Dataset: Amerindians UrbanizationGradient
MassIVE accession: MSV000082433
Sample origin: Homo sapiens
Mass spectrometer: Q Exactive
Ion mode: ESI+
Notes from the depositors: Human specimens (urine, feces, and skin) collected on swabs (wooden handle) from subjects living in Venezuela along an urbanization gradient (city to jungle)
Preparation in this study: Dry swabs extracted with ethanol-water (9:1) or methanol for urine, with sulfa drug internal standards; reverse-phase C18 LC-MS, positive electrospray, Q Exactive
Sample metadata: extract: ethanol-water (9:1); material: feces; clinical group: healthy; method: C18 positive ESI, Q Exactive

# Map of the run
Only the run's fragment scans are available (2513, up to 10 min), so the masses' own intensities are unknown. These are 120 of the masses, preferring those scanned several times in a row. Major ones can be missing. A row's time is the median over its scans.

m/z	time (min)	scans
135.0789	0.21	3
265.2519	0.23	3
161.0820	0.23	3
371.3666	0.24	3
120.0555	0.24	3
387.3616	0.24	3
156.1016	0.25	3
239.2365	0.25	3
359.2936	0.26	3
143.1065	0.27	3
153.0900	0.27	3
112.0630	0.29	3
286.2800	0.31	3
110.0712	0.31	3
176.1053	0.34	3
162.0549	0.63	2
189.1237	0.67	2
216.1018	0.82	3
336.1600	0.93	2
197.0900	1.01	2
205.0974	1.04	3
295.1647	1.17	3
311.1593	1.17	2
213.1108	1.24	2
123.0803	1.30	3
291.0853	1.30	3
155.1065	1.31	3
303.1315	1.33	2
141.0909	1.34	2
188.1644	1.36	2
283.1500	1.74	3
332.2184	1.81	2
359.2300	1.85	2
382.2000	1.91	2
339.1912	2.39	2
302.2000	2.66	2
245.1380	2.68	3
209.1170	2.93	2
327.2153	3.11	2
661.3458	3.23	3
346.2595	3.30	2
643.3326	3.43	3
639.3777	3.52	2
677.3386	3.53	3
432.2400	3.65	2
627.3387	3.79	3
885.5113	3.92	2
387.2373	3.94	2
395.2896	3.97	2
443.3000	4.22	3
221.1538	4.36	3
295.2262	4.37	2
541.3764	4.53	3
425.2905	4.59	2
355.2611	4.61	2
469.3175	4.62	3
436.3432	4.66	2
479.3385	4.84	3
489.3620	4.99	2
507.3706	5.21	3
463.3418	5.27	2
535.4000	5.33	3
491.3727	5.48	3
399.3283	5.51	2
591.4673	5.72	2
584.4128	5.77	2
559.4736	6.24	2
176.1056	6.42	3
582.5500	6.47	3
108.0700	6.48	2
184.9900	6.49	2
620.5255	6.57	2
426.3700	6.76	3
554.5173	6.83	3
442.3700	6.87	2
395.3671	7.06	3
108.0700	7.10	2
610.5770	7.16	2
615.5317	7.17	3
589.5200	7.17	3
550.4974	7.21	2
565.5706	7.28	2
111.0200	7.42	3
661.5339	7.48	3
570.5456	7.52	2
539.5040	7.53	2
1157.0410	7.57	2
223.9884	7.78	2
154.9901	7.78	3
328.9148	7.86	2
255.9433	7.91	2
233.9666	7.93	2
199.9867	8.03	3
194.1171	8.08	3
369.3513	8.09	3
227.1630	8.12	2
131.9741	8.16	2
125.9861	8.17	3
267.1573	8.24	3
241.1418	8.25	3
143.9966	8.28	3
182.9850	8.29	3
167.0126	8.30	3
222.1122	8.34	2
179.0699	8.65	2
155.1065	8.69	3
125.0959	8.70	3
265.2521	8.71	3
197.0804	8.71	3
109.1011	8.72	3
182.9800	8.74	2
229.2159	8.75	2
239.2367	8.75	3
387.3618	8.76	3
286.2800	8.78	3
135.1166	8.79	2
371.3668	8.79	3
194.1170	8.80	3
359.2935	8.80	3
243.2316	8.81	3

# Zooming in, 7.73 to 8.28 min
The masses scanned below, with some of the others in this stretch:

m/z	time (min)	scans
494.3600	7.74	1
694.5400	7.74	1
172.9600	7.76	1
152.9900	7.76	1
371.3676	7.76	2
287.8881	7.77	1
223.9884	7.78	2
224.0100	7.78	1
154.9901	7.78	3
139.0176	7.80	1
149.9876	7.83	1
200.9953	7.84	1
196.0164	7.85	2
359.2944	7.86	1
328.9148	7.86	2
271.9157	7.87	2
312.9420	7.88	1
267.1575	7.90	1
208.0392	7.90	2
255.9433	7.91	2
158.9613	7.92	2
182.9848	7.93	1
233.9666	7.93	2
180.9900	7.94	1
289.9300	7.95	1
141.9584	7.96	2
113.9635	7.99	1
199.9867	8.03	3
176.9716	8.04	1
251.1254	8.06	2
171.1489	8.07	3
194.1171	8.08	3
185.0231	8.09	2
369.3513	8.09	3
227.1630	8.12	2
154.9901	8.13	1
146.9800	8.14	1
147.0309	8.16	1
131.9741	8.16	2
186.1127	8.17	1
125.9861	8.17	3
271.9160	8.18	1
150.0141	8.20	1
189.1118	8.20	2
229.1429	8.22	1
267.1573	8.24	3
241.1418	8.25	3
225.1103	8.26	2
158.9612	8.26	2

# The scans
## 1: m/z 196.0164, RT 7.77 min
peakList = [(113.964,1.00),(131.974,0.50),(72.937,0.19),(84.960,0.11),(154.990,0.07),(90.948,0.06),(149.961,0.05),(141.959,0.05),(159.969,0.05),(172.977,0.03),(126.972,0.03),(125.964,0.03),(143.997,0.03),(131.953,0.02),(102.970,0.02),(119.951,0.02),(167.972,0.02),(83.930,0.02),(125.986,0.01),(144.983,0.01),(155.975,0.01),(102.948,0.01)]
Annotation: Likely inorganic or metal-containing ion.

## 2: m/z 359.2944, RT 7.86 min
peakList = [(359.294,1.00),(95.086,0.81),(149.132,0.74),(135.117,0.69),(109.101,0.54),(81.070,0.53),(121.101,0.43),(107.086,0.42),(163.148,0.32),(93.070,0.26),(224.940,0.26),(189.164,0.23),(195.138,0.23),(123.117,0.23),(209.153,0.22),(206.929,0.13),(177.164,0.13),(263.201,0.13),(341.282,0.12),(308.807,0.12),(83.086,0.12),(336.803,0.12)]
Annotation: [M+H-H2O]+, C24H40O3, CC(CCC(=O)O)C1CCC2C3CCC4CC(O)CCC4(C)C3CCC12C, Lithocholic acid [level 2] No standard was run, so an isomer is possible.
Fragment ions: 81.070 C6H9+; 83.086 C6H11+; 93.070 C7H9+; 95.086 C7H11+; 107.086 C8H11+; 109.101 C8H13+; 123.117 C9H15+; 149.132 C11H17+; 163.148 C12H19+; 177.164 C13H21+; 189.164 C14H21+; 195.138 C12H19O2+; 209.153 C13H21O2+; 263.201 C17H27O2+; 341.282 C24H37O+; 359.294 precursor

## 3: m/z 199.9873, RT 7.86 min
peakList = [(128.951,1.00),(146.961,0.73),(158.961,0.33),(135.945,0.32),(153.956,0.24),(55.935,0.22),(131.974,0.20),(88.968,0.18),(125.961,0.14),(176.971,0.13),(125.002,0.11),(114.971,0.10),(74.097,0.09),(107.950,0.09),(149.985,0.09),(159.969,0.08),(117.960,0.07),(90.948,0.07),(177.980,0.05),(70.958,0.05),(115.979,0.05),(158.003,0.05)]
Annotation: Likely inorganic or metal-containing ion.

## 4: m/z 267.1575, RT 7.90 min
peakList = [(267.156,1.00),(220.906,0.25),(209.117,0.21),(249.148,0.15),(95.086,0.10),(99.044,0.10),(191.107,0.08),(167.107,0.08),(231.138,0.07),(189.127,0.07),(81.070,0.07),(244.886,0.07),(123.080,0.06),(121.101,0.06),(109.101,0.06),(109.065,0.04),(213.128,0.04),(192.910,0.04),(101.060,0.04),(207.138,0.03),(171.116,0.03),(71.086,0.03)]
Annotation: Losses from the precursor: H2O to 249.148, 2 H2O to 231.138. Small ions: 109.101 C8H13+, 95.086 C7H11+, 81.070 C6H9+, 71.086 C5H11+.

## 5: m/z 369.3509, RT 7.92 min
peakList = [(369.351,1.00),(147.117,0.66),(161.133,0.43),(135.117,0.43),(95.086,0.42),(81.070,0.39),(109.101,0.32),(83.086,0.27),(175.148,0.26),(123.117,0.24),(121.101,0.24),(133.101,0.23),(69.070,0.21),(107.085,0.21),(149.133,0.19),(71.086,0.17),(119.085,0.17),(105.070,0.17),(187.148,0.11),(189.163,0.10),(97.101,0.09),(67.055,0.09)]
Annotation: The ion is C27H45+. Class: Steroids and steroid derivatives.
Fragment ions: 67.055 C5H7+; 69.070 C5H9+; 71.086 C5H11+; 81.070 C6H9+; 83.086 C6H11+; 95.086 C7H11+; 97.101 C7H13+; 105.070 C8H9+; 107.085 C8H11+; 109.101 C8H13+; 119.085 C9H11+; 123.117 C9H15+; 147.117 C11H15+; 149.133 C11H17+; 161.133 C12H17+; 175.148 C13H19+; 187.148 C14H19+; 189.163 C14H21+; 369.351 precursor

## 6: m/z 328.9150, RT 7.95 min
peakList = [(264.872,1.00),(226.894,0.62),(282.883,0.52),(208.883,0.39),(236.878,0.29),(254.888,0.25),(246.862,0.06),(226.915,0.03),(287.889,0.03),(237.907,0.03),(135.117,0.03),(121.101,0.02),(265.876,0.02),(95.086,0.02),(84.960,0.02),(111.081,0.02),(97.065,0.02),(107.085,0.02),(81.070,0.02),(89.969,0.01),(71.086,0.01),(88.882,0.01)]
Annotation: Likely inorganic or metal-containing ion.

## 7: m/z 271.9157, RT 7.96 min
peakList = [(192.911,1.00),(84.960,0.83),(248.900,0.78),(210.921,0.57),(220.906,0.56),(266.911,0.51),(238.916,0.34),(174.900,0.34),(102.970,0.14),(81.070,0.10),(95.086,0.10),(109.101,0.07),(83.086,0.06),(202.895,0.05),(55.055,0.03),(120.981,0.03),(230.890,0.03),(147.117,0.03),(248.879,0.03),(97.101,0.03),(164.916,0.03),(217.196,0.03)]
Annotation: Likely inorganic or metal-containing ion.

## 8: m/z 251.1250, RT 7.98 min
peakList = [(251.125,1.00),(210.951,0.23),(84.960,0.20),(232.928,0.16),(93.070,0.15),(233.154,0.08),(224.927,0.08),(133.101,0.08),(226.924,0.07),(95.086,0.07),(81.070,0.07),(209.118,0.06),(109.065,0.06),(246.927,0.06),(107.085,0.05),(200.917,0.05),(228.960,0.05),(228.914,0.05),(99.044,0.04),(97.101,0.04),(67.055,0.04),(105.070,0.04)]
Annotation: Best ion formula, uncertain: C12H20NaO4+. This scan alone may not settle the call.

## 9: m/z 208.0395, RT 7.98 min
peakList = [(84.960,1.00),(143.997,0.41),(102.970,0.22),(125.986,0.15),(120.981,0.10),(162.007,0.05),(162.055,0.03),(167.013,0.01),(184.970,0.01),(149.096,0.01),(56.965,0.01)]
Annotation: Likely calcium adduct ion: CaC7H10N3O2+.

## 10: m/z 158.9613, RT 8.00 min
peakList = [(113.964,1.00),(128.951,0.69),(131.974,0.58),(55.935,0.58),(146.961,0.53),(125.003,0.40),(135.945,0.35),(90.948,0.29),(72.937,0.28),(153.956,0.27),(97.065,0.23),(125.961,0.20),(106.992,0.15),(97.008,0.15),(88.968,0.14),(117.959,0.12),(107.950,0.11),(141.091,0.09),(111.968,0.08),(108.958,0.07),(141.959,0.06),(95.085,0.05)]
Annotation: Likely salt cluster ion.

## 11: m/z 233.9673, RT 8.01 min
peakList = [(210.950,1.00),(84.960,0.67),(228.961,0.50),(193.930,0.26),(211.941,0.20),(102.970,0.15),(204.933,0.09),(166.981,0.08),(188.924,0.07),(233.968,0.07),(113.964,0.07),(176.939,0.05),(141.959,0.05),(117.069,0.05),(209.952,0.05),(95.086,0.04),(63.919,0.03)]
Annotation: Likely inorganic or metal-containing ion.

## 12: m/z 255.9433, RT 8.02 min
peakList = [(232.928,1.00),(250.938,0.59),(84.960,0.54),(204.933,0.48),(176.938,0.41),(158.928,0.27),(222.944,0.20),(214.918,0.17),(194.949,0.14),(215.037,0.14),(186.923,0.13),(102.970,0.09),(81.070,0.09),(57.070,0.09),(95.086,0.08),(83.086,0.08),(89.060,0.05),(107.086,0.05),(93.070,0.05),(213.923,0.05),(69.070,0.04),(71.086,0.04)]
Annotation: Likely inorganic or metal-containing ion.

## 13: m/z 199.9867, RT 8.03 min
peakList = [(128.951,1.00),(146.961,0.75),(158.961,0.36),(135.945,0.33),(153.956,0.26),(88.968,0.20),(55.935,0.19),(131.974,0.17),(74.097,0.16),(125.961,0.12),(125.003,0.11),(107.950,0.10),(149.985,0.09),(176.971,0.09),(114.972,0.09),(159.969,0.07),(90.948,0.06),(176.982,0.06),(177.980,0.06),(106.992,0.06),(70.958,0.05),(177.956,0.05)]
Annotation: Likely inorganic or metal-containing ion.

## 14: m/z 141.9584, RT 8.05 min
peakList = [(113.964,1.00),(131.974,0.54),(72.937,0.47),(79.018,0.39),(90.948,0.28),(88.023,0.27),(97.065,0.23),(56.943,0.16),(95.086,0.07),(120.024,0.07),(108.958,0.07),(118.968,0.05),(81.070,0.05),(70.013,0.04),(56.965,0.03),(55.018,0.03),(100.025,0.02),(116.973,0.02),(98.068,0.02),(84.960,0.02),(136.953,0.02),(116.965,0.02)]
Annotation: Likely inorganic or metal-containing ion.

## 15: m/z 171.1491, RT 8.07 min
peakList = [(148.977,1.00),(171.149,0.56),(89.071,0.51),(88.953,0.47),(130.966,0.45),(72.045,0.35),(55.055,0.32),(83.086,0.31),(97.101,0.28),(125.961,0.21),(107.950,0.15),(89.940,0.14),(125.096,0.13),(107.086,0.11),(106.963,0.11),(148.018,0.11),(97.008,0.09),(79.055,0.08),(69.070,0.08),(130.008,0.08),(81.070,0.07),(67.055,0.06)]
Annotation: Likely formula C9H18N2O ([M+H]+, ion C9H19N2O+). Some main peaks are unassigned, so the spectrum may be mixed.

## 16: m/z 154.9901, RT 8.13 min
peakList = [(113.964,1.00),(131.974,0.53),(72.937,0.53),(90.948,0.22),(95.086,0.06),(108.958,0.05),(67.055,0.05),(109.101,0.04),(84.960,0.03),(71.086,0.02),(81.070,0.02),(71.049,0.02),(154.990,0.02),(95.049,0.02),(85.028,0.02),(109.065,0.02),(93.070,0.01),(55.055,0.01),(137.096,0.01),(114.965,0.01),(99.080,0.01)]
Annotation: Likely inorganic or metal-containing ion.

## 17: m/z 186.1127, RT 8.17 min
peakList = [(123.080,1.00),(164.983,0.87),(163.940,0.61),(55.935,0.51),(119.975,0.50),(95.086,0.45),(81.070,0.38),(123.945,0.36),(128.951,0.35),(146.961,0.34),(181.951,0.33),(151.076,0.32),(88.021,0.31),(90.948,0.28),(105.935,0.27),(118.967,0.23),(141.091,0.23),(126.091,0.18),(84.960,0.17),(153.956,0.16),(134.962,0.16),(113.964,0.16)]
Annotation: Best ion formula, uncertain: C9H16NO3+. Some main peaks are unassigned, so the spectrum may be mixed.

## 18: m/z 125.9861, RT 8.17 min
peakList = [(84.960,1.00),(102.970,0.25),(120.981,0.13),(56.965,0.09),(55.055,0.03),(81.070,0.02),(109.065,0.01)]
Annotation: Likely calcium adduct ion: CaC3H4NO2+.

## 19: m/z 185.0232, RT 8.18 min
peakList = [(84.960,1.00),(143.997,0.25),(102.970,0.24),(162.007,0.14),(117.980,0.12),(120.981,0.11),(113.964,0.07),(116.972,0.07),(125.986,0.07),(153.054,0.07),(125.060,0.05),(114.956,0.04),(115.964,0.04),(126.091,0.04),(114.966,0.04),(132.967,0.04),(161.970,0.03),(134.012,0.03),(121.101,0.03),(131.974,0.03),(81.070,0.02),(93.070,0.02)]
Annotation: Likely calcium adduct ion: CaC5H9N2O3+.

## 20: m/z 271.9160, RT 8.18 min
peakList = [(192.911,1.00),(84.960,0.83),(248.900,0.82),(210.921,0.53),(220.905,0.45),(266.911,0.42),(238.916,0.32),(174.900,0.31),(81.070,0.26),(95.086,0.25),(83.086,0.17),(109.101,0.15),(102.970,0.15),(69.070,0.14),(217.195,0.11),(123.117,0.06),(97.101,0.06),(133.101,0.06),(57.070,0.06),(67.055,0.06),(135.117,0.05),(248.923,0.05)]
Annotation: Likely inorganic or metal-containing ion.

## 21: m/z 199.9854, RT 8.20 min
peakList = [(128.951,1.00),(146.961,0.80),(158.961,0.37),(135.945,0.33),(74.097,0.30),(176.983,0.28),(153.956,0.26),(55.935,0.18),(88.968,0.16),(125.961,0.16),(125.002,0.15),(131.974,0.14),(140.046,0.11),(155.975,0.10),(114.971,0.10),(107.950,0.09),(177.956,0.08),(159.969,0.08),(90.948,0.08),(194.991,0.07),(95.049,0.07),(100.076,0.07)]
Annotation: Likely inorganic or metal-containing ion.

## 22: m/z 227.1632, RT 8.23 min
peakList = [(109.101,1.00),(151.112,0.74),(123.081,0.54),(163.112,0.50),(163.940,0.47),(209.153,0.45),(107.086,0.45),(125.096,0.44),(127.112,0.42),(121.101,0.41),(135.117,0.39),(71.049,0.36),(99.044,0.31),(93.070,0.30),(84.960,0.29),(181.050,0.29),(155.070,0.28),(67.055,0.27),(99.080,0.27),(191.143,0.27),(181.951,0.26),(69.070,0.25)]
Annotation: Losses from the precursor: H2O to 209.153, 2 H2O to 191.143. Small ions: 109.101 C8H13+, 107.086 C8H11+, 93.070 C7H9+, 69.070 C5H9+, 67.055 C5H7+.

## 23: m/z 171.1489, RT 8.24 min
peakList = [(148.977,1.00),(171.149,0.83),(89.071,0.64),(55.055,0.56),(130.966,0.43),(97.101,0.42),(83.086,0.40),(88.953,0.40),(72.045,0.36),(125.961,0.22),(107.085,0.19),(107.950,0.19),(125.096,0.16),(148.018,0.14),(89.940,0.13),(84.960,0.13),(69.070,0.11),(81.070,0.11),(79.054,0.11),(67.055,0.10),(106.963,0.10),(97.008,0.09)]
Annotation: Best ion formula, uncertain: C9H19N2O+.
Fragment ions: 55.055 C4H7+; 67.055 C5H7+; 69.070 C5H9+; 72.045 C3H6NO+; 79.054 C6H7+; 81.070 C6H9+; 83.086 C6H11+; 89.071 C3H9N2O+; 97.101 C7H13+; 107.085 C8H11+; 125.096 C8H13O+; 171.149 precursor

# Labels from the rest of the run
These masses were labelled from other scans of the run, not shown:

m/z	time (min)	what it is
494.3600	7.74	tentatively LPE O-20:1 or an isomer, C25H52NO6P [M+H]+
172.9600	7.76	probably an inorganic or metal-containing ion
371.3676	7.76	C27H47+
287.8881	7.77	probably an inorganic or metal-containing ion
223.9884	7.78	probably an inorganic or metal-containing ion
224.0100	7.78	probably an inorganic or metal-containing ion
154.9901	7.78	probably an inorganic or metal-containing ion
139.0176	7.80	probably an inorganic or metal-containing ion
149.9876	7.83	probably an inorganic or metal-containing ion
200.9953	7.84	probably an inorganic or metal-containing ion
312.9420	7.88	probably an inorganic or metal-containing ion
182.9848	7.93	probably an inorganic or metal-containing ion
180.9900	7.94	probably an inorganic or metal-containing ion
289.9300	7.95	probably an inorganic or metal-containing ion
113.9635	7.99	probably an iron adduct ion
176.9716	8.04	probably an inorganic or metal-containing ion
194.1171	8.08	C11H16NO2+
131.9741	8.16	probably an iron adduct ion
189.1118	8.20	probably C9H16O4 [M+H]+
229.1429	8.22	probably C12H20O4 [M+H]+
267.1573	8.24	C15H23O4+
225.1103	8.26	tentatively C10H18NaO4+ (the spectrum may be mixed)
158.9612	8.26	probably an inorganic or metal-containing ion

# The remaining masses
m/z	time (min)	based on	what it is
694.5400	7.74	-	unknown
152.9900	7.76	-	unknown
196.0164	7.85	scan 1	probably an inorganic or metal-containing ion
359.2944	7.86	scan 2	putatively Lithocholic acid, C24H40O3 [M+H-H2O]+
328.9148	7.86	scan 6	probably an inorganic or metal-containing ion
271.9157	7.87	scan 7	probably an inorganic or metal-containing ion
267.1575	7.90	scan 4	unknown
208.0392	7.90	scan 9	probably a calcium adduct ion
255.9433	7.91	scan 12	probably an inorganic or metal-containing ion
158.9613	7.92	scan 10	probably a salt cluster ion
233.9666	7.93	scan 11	probably an inorganic or metal-containing ion
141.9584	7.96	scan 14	probably an inorganic or metal-containing ion
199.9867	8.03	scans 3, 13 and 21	probably an inorganic or metal-containing ion
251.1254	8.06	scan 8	tentatively C12H20NaO4+
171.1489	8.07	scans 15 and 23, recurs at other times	probably C9H18N2O [M+H]+ (the spectrum may be mixed) (perhaps background, or a peak's tail)
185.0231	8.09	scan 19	probably a calcium adduct ion
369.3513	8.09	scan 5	C27H45+
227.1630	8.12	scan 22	unknown
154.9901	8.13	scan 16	probably an inorganic or metal-containing ion
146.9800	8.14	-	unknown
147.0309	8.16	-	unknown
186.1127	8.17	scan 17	tentatively C9H16NO3+ (the spectrum may be mixed)
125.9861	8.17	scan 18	probably a calcium adduct ion
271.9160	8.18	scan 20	probably an inorganic or metal-containing ion
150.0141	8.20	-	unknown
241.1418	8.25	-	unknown